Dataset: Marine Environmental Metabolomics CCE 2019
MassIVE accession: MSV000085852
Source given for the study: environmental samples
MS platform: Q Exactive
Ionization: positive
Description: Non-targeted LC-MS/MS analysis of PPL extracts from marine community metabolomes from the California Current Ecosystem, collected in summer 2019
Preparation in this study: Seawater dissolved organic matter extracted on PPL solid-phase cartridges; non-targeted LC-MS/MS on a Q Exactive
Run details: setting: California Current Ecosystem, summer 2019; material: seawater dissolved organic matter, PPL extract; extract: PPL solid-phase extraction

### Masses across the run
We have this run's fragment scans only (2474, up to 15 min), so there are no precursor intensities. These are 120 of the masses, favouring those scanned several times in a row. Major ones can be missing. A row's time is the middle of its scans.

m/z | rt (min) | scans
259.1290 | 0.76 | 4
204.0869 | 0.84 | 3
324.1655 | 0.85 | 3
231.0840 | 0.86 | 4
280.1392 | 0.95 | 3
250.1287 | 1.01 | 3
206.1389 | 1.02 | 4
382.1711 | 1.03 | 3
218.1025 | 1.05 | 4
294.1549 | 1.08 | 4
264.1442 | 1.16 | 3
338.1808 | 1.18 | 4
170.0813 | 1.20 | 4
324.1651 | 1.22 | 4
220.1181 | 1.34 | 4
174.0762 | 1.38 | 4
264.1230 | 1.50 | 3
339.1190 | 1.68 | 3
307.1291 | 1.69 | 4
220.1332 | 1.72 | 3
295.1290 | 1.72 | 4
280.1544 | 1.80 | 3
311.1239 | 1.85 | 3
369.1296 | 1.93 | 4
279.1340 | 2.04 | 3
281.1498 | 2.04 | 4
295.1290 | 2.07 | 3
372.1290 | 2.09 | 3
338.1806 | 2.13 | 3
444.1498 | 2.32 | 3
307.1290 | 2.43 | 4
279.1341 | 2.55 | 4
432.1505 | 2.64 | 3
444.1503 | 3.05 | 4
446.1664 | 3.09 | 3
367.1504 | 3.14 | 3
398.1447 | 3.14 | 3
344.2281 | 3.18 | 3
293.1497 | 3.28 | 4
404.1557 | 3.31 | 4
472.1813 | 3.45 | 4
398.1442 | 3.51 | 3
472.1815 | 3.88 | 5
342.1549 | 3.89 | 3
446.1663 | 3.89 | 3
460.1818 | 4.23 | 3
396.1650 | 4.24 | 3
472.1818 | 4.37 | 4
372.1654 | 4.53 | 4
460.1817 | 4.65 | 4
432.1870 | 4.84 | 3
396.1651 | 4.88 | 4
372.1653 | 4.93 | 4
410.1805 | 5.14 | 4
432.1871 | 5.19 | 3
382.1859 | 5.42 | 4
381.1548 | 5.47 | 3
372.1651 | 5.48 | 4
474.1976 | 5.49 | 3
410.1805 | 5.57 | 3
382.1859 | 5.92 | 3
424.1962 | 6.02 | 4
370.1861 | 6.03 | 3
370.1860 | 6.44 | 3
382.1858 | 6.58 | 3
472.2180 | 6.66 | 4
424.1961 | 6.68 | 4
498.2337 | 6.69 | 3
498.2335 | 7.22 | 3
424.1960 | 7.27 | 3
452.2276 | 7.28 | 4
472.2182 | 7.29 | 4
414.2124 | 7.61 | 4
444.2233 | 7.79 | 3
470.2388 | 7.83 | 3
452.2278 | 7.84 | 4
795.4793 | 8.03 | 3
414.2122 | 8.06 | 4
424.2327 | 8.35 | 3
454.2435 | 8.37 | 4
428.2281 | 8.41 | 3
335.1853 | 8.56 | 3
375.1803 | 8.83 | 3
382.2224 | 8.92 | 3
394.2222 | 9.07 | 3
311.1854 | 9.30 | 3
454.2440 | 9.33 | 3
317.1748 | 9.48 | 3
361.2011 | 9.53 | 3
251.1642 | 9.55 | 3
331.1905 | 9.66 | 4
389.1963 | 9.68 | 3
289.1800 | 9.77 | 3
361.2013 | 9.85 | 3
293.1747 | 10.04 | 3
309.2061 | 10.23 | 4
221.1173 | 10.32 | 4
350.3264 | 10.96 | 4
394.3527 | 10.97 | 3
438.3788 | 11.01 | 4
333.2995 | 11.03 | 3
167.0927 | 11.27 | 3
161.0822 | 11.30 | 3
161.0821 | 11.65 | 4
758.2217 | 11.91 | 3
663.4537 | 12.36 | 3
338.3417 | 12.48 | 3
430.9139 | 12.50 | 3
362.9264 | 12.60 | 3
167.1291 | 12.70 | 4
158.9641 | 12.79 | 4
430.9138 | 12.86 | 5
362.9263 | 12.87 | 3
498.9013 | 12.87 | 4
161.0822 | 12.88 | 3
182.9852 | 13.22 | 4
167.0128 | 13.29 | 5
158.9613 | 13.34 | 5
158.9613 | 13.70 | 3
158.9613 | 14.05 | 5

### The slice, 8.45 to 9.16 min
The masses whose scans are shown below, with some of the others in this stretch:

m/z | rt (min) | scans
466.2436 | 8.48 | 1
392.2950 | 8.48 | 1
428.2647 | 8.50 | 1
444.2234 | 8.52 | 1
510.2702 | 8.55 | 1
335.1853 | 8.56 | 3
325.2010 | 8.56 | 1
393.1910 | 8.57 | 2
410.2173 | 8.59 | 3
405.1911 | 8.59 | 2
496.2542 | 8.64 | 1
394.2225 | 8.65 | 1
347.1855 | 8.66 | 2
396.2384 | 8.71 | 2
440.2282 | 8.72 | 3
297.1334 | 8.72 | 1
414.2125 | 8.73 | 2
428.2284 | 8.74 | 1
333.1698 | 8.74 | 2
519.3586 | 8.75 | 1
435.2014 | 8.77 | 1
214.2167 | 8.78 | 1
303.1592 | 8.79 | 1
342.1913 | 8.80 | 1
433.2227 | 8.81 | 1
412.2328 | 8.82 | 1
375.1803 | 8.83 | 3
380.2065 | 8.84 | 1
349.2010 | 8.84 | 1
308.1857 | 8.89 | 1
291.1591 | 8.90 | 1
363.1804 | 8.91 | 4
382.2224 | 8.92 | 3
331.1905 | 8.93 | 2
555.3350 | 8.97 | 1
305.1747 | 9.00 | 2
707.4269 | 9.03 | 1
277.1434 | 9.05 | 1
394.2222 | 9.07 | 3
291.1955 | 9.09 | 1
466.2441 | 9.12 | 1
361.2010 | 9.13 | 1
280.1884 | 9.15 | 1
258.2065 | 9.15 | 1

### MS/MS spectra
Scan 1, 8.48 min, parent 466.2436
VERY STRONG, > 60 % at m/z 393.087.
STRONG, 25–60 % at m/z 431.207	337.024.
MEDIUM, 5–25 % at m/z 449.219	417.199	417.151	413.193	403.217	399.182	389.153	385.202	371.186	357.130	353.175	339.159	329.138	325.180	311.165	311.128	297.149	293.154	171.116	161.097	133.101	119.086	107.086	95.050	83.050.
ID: Ion C24H36NO8+, likely [M+NH4]+ of C24H32O8; structure open.

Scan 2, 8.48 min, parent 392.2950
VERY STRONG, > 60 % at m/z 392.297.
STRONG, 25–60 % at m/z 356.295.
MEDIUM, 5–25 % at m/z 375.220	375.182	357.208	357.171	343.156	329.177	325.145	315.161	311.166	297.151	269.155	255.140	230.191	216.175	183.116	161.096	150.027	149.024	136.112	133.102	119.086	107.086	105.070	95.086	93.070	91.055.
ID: Best ion formula, uncertain: C27H38NO+.

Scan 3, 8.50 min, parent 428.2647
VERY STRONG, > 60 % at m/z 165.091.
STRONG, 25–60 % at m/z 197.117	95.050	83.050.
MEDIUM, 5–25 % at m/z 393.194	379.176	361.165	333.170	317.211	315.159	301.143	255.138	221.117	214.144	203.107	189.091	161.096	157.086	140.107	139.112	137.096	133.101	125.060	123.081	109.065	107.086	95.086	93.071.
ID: Ion C22H38NO7+, likely [M+H]+ of C22H37NO7; structure open.
Assigned peaks:
- 333.170: C19H25O5+
- 317.211: C20H29O3+
- 315.159: C19H23O4+
- 221.117: C13H17O3+
- 214.144: C11H20NO3+
- 203.107: C13H15O2+
- 197.117: C11H17O3+
- 189.091: C12H13O2+
- 165.091: C10H13O2+
- 161.096: C11H13O+
- 157.086: C8H13O3+
- 140.107: C8H14NO+
- 139.112: C9H15O+
- 137.096: C9H13O+
- 133.101: C10H13+
- 125.060: C7H9O2+
- 123.081: C8H11O+
- 109.065: C7H9O+
- 107.086: C8H11+
- 95.086: C7H11+
- 95.050: C6H7O+
- 93.071: C7H9+
- 83.050: C5H7O+

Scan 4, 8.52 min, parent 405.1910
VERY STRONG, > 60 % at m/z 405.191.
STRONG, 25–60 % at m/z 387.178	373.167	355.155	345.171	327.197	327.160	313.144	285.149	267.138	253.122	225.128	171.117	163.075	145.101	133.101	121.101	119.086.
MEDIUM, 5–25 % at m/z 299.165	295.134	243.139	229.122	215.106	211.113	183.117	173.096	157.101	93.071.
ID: Ion C22H29O7+, likely [M+H]+ of C22H28O7; structure open.
Assigned peaks:
- 405.191: C22H29O7+ precursor
- 373.167: C21H25O6+ loss of CH4O
- 355.155: C21H23O5+
- 345.171: C20H25O5+ loss of C2H4O2
- 327.197: C21H27O3+ loss of CH2O4
- 327.160: C20H23O4+ loss of C2H6O3
- 313.144: C19H21O4+ loss of C3H8O3
- 299.165: C19H23O3+
- 295.134: C19H19O3+
- 285.149: C18H21O3+
- 267.138: C18H19O2+
- 253.122: C17H17O2+
- 243.139: C16H19O2+
- 225.128: C16H17O+
- 211.113: C15H15O+
- 183.117: C14H15+
- 173.096: C12H13O+
- 171.117: C13H15+
- 163.075: C10H11O2+
- 157.101: C12H13+
- 145.101: C11H13+
- 133.101: C10H13+
- 121.101: C9H13+
- 119.086: C9H11+
- 93.071: C7H9+

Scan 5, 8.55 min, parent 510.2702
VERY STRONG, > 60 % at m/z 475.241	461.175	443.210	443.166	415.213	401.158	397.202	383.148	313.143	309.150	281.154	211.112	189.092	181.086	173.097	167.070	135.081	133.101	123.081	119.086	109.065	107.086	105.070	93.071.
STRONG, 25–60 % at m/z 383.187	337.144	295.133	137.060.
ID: Best ion formula, uncertain: C26H40NO9+.
Assigned peaks:
- 415.213: C24H31O6+
- 397.202: C24H29O5+
- 383.187: C23H27O5+
- 211.112: C15H15O+
- 189.092: C12H13O2+
- 181.086: C10H13O3+
- 173.097: C12H13O+
- 167.070: C9H11O3+
- 137.060: C8H9O2+
- 135.081: C9H11O+
- 133.101: C10H13+
- 123.081: C8H11O+
- 119.086: C9H11+
- 109.065: C7H9O+
- 107.086: C8H11+
- 105.070: C8H9+
- 93.071: C7H9+

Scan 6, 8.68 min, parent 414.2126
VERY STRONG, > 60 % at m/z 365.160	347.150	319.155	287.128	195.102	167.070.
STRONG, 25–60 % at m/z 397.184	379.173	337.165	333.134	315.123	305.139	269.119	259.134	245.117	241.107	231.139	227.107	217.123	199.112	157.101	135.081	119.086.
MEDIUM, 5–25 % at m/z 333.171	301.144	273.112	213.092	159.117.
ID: Ion C20H32NO8+, likely [M+NH4]+ of C20H28O8; structure open.
Assigned peaks:
- 365.160: C19H25O7+
- 347.150: C19H23O6+
- 337.165: C18H25O6+ loss of C2H7NO2
- 333.171: C19H25O5+
- 333.134: C18H21O6+
- 319.155: C18H23O5+
- 315.123: C18H19O5+
- 305.139: C17H21O5+
- 301.144: C18H21O4+
- 287.128: C17H19O4+
- 269.119: C17H17O3+
- 241.107: C12H17O5+
- 231.139: C15H19O2+
- 227.107: C15H15O2+
- 217.123: C14H17O2+
- 213.092: C14H13O2+
- 199.112: C14H15O+
- 195.102: C11H15O3+
- 167.070: C9H11O3+
- 159.117: C12H15+
- 157.101: C12H13+
- 135.081: C9H11O+
- 119.086: C9H11+

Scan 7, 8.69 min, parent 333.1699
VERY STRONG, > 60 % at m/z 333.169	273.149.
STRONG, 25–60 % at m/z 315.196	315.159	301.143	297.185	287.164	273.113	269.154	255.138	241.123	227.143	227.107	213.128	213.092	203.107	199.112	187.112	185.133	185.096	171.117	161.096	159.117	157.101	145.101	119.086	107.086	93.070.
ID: The ion is C19H25O5+.
Assigned peaks:
- 333.169: C19H25O5+ precursor
- 315.159: C19H23O4+ loss of H2O
- 301.143: C18H21O4+ loss of CH4O
- 287.164: C18H23O3+ loss of CH2O2
- 273.149: C17H21O3+ loss of C2H4O2
- 273.113: C16H17O4+ loss of C3H8O
- 269.154: C18H21O2+ loss of CH2O2 + H2O
- 255.138: C17H19O2+ loss of C2H6O3
- 241.123: C16H17O2+ loss of C3H8O3
- 227.143: C16H19O+
- 227.107: C15H15O2+
- 213.128: C15H17O+
- 213.092: C14H13O2+
- 203.107: C13H15O2+
- 199.112: C14H15O+
- 187.112: C13H15O+
- 185.133: C14H17+
- 185.096: C13H13O+
- 171.117: C13H15+
- 161.096: C11H13O+
- 159.117: C12H15+
- 157.101: C12H13+
- 145.101: C11H13+
- 119.086: C9H11+
- 107.086: C8H11+
- 93.070: C7H9+

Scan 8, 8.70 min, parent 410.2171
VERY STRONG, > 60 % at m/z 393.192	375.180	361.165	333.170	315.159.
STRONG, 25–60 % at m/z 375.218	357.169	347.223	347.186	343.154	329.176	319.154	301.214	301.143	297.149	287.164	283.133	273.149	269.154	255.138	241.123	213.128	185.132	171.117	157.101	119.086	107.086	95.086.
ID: Ion C21H32NO7+, likely [M+NH4]+ of C21H28O7; structure open.
Assigned peaks:
- 393.192: C21H29O7+ loss of NH3
- 375.180: C21H27O6+ loss of H2O + NH3
- 361.165: C20H25O6+
- 347.186: C20H27O5+ loss of CH5NO2
- 343.154: C20H23O5+
- 333.170: C19H25O5+ loss of C2H7NO2
- 329.176: C20H25O4+
- 319.154: C18H23O5+ loss of C3H9NO2
- 315.159: C19H23O4+
- 301.143: C18H21O4+
- 297.149: C19H21O3+
- 287.164: C18H23O3+
- 283.133: C18H19O3+
- 273.149: C17H21O3+
- 269.154: C18H21O2+
- 213.128: C15H17O+
- 185.132: C14H17+
- 171.117: C13H15+
- 157.101: C12H13+
- 119.086: C9H11+
- 107.086: C8H11+
- 95.086: C7H11+

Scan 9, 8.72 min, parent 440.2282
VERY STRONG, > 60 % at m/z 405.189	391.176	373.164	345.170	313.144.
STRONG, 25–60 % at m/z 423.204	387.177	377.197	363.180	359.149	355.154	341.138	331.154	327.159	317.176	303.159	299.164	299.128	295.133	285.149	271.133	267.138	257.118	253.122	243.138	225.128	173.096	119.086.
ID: Ion C22H34NO8+, likely [M+NH4]+ of C22H30O8; structure open.
Assigned peaks:
- 423.204: C22H31O8+ loss of NH3
- 391.176: C21H27O7+
- 377.197: C21H29O6+ loss of CH5NO2
- 373.164: C21H25O6+
- 363.180: C20H27O6+ loss of C2H7NO2
- 359.149: C20H23O6+
- 355.154: C21H23O5+
- 345.170: C20H25O5+
- 341.138: C20H21O5+
- 331.154: C19H23O5+
- 327.159: C20H23O4+
- 317.176: C19H25O4+
- 313.144: C19H21O4+
- 303.159: C18H23O4+
- 295.133: C19H19O3+
- 243.138: C16H19O2+
- 225.128: C16H17O+
- 173.096: C12H13O+
- 119.086: C9H11+

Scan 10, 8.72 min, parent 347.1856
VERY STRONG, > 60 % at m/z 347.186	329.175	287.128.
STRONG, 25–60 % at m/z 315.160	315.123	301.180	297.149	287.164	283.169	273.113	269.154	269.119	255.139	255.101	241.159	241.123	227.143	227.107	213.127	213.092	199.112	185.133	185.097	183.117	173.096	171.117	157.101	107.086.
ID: The ion is C20H27O5+.
Assigned peaks:
- 347.186: C20H27O5+ precursor
- 329.175: C20H25O4+ loss of H2O
- 315.160: C19H23O4+ loss of CH4O
- 301.180: C19H25O3+ loss of CH2O2
- 297.149: C19H21O3+
- 287.164: C18H23O3+ loss of C2H4O2
- 287.128: C17H19O4+ loss of C3H8O
- 283.169: C19H23O2+ loss of CH2O2 + H2O
- 273.113: C16H17O4+ loss of C4H10O
- 269.154: C18H21O2+ loss of C2H6O3
- 269.119: C17H17O3+
- 255.139: C17H19O2+ loss of C3H8O3
- 241.159: C17H21O+
- 241.123: C16H17O2+
- 227.143: C16H19O+
- 227.107: C15H15O2+
- 213.127: C15H17O+
- 213.092: C14H13O2+
- 199.112: C14H15O+
- 185.133: C14H17+
- 185.097: C13H13O+
- 183.117: C14H15+
- 173.096: C12H13O+
- 171.117: C13H15+
- 157.101: C12H13+
- 107.086: C8H11+

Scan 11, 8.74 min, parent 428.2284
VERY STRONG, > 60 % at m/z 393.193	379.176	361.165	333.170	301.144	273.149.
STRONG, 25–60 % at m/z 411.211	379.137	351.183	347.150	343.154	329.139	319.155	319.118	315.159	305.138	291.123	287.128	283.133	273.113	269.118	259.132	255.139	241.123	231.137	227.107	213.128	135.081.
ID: Ion C21H34NO8+, likely [M+NH4]+ of C21H30O8; structure open.
Assigned peaks:
- 393.193: C21H29O7+ loss of H2O + NH3
- 379.176: C20H27O7+
- 361.165: C20H25O6+
- 351.183: C19H27O6+ loss of C2H7NO2
- 347.150: C19H23O6+
- 343.154: C20H23O5+
- 333.170: C19H25O5+
- 329.139: C19H21O5+
- 319.155: C18H23O5+
- 315.159: C19H23O4+
- 301.144: C18H21O4+
- 283.133: C18H19O3+
- 227.107: C15H15O2+
- 213.128: C15H17O+
- 135.081: C9H11O+

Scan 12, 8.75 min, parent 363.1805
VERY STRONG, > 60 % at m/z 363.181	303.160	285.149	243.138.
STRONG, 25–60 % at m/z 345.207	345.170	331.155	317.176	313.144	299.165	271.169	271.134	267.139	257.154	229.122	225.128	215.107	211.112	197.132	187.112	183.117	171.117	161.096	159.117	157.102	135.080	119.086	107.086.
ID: The ion is C20H27O6+.
Assigned peaks:
- 363.181: C20H27O6+ precursor
- 345.170: C20H25O5+ loss of H2O
- 331.155: C19H23O5+ loss of CH4O
- 317.176: C19H25O4+ loss of CH2O2
- 313.144: C19H21O4+
- 303.160: C18H23O4+ loss of C2H4O2
- 299.165: C19H23O3+ loss of CH2O2 + H2O
- 285.149: C18H21O3+ loss of C2H6O3
- 271.169: C18H23O2+ loss of C2H4O4
- 271.134: C17H19O3+ loss of C3H8O3
- 267.139: C18H19O2+
- 257.154: C17H21O2+
- 243.138: C16H19O2+
- 229.122: C15H17O2+
- 225.128: C16H17O+
- 215.107: C14H15O2+
- 211.112: C15H15O+
- 197.132: C15H17+
- 187.112: C13H15O+
- 183.117: C14H15+
- 171.117: C13H15+
- 161.096: C11H13O+
- 159.117: C12H15+
- 157.102: C12H13+
- 135.080: C9H11O+
- 119.086: C9H11+
- 107.086: C8H11+

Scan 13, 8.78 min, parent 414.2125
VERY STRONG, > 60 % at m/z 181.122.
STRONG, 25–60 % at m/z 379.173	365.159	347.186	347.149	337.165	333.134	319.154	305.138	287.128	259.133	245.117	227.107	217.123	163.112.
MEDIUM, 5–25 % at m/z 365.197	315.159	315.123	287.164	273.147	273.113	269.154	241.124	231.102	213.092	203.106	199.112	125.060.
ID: Ion C20H32NO8+, likely [M+NH4]+ of C20H28O8; structure open.
Assigned peaks:
- 347.149: C19H23O6+
- 337.165: C18H25O6+ loss of C2H7NO2
- 333.134: C18H21O6+
- 319.154: C18H23O5+
- 315.159: C19H23O4+
- 315.123: C18H19O5+
- 305.138: C17H21O5+
- 287.164: C18H23O3+
- 287.128: C17H19O4+
- 269.154: C18H21O2+
- 227.107: C15H15O2+
- 217.123: C14H17O2+
- 213.092: C14H13O2+
- 199.112: C14H15O+
- 181.122: C11H17O2+
- 163.112: C11H15O+
- 125.060: C7H9O2+

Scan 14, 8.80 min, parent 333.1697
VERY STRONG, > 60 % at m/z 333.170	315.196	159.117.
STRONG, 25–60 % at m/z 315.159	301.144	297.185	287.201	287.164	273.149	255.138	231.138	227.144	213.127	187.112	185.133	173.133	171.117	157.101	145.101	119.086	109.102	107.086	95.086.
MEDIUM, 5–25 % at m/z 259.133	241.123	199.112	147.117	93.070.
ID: The ion is C19H25O5+.
Assigned peaks:
- 333.170: C19H25O5+ precursor
- 315.159: C19H23O4+ loss of H2O
- 301.144: C18H21O4+ loss of CH4O
- 287.164: C18H23O3+ loss of CH2O2
- 273.149: C17H21O3+ loss of C2H4O2
- 259.133: C16H19O3+ loss of C3H6O2
- 255.138: C17H19O2+ loss of C2H6O3
- 241.123: C16H17O2+ loss of C3H8O3
- 231.138: C15H19O2+
- 227.144: C16H19O+
- 213.127: C15H17O+
- 199.112: C14H15O+
- 187.112: C13H15O+
- 185.133: C14H17+
- 173.133: C13H17+
- 171.117: C13H15+
- 159.117: C12H15+
- 157.101: C12H13+
- 147.117: C11H15+
- 145.101: C11H13+
- 119.086: C9H11+
- 109.102: C8H13+
- 107.086: C8H11+
- 95.086: C7H11+
- 93.070: C7H9+

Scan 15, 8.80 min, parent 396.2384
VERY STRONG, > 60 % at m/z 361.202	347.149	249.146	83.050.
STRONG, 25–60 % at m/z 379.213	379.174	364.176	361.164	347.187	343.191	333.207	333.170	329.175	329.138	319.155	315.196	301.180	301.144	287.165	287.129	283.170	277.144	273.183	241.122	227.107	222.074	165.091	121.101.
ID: Ion C21H34NO6+, likely [M+NH4]+ of C21H30O6; structure open.
Assigned peaks:
- 379.213: C21H31O6+ loss of NH3
- 361.202: C21H29O5+ loss of H2O + NH3
- 347.187: C20H27O5+
- 343.191: C21H27O4+ loss of 2 H2O + NH3
- 333.207: C20H29O4+ loss of CH5NO2
- 333.170: C19H25O5+
- 329.175: C20H25O4+
- 319.155: C18H23O5+
- 315.196: C20H27O3+
- 301.180: C19H25O3+
- 301.144: C18H21O4+
- 287.165: C18H23O3+
- 283.170: C19H23O2+
- 277.144: C16H21O4+
- 165.091: C10H13O2+
- 121.101: C9H13+
- 83.050: C5H7O+

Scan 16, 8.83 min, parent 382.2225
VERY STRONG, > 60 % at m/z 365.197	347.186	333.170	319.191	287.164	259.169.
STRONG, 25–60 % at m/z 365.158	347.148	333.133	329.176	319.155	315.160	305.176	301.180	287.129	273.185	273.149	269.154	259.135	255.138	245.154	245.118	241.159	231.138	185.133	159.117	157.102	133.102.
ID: Ion C20H32NO6+, likely [M+NH4]+ of C20H28O6; structure open.
Assigned peaks:
- 365.197: C20H29O6+ loss of NH3
- 347.186: C20H27O5+ loss of H2O + NH3
- 333.170: C19H25O5+
- 329.176: C20H25O4+ loss of 2 H2O + NH3
- 319.191: C19H27O4+ loss of CH5NO2
- 319.155: C18H23O5+
- 315.160: C19H23O4+
- 305.176: C18H25O4+ loss of C2H7NO2
- 301.180: C19H25O3+
- 287.164: C18H23O3+
- 287.129: C17H19O4+
- 273.185: C18H25O2+
- 273.149: C17H21O3+
- 269.154: C18H21O2+
- 255.138: C17H19O2+
- 245.154: C16H21O2+
- 241.159: C17H21O+
- 231.138: C15H19O2+
- 185.133: C14H17+
- 159.117: C12H15+
- 157.102: C12H13+
- 133.102: C10H13+

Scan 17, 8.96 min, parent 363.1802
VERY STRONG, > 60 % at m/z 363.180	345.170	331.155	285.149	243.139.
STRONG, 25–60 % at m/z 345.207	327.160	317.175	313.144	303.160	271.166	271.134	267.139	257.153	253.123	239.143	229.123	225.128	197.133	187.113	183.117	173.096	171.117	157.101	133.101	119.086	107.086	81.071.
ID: The ion is C20H27O6+.
Assigned peaks:
- 363.180: C20H27O6+ precursor
- 345.170: C20H25O5+ loss of H2O
- 331.155: C19H23O5+ loss of CH4O
- 327.160: C20H23O4+ loss of 2 H2O
- 317.175: C19H25O4+ loss of CH2O2
- 313.144: C19H21O4+
- 303.160: C18H23O4+ loss of C2H4O2
- 285.149: C18H21O3+ loss of C2H6O3
- 271.134: C17H19O3+ loss of C3H8O3
- 267.139: C18H19O2+
- 257.153: C17H21O2+
- 253.123: C17H17O2+
- 243.139: C16H19O2+
- 239.143: C17H19O+
- 229.123: C15H17O2+
- 225.128: C16H17O+
- 197.133: C15H17+
- 187.113: C13H15O+
- 183.117: C14H15+
- 173.096: C12H13O+
- 171.117: C13H15+
- 157.101: C12H13+
- 133.101: C10H13+
- 119.086: C9H11+
- 107.086: C8H11+
- 81.071: C6H9+

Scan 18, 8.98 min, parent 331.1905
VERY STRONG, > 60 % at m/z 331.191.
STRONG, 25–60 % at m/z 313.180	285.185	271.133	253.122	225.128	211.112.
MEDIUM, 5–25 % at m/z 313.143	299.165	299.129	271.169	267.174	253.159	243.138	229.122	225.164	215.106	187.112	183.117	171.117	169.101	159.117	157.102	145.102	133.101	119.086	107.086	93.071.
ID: The ion is C20H27O4+.
Assigned peaks:
- 331.191: C20H27O4+ precursor
- 313.180: C20H25O3+ loss of H2O
- 299.165: C19H23O3+ loss of CH4O
- 285.185: C19H25O2+ loss of CH2O2
- 271.169: C18H23O2+ loss of C2H4O2
- 271.133: C17H19O3+ loss of C3H8O
- 267.174: C19H23O+ loss of CH2O2 + H2O
- 253.159: C18H21O+ loss of C2H6O3
- 253.122: C17H17O2+
- 243.138: C16H19O2+ loss of C4H8O2
- 229.122: C15H17O2+
- 225.164: C17H21+
- 225.128: C16H17O+
- 211.112: C15H15O+
- 187.112: C13H15O+
- 183.117: C14H15+
- 171.117: C13H15+
- 169.101: C13H13+
- 159.117: C12H15+
- 157.102: C12H13+
- 145.102: C11H13+
- 133.101: C10H13+
- 119.086: C9H11+
- 107.086: C8H11+
- 93.071: C7H9+

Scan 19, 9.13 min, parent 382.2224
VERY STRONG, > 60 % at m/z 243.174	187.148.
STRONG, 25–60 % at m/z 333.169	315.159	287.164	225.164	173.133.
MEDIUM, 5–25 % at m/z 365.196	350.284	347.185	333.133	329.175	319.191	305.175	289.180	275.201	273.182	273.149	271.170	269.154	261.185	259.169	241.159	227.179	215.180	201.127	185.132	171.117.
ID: Ion C20H32NO6+, likely [M+NH4]+ of C20H28O6; structure open.
Assigned peaks:
- 365.196: C20H29O6+ loss of NH3
- 347.185: C20H27O5+ loss of H2O + NH3
- 329.175: C20H25O4+ loss of 2 H2O + NH3
- 319.191: C19H27O4+ loss of CH5NO2
- 315.159: C19H23O4+
- 305.175: C18H25O4+ loss of C2H7NO2
- 289.180: C18H25O3+ loss of C2H7NO3
- 275.201: C18H27O2+
- 273.149: C17H21O3+
- 271.170: C18H23O2+
- 269.154: C18H21O2+
- 261.185: C17H25O2+
- 259.169: C17H23O2+
- 243.174: C17H23O+
- 241.159: C17H21O+
- 227.179: C17H23+
- 225.164: C17H21+
- 215.180: C16H23+
- 201.127: C14H17O+
- 187.148: C14H19+
- 185.132: C14H17+
- 173.133: C13H17+
- 171.117: C13H15+

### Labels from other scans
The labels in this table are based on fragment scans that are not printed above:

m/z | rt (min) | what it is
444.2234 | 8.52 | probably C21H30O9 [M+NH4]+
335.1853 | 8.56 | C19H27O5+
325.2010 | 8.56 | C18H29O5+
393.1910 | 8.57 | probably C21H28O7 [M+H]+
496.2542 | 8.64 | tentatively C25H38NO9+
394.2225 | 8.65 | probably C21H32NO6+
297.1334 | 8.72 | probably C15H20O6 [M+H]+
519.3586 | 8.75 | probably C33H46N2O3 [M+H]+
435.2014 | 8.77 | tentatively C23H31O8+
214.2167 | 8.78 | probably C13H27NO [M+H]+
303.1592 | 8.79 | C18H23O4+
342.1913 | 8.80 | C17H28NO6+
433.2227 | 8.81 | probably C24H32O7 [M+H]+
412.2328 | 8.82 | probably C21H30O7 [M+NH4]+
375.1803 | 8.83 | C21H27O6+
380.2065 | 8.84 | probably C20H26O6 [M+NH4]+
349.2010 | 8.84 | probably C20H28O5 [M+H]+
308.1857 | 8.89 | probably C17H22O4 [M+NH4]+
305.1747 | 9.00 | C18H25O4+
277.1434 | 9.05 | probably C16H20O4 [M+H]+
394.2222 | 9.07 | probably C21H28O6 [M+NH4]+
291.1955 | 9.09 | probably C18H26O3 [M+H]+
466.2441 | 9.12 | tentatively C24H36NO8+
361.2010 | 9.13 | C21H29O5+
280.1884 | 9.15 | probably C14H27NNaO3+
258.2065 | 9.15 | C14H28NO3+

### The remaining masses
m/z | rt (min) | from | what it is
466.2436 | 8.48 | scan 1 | probably C24H32O8 [M+NH4]+
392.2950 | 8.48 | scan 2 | tentatively C27H38NO+
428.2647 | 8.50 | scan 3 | probably C22H37NO7 [M+H]+
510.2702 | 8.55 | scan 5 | tentatively C26H40NO9+
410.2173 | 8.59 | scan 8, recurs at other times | probably C21H28O7 [M+NH4]+ (perhaps background, or a peak's tail)
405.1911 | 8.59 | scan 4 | probably C22H28O7 [M+H]+
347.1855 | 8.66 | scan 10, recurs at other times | C20H27O5+ (perhaps background, or a peak's tail)
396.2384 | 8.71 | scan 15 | probably C21H30O6 [M+NH4]+
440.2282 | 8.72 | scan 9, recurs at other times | probably C22H30O8 [M+NH4]+ (perhaps background, or a peak's tail)
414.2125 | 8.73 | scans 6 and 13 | probably C20H28O8 [M+NH4]+
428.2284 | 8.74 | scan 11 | probably C21H30O8 [M+NH4]+
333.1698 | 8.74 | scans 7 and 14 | C19H25O5+
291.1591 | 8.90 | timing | probably [M+H]+ of the molecule that gives 308.1857 (C17H22O4)
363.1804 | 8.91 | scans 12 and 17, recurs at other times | C20H27O6+ (perhaps background, or a peak's tail)
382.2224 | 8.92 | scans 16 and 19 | probably C20H28O6 [M+NH4]+
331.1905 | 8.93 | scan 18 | C20H27O4+
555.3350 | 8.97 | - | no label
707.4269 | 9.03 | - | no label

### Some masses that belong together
- At 8.89 min, 2 masses probably come from one molecule, C17H22O4: 308.1857 [M+NH4]+ and 291.1591 [M+H]+.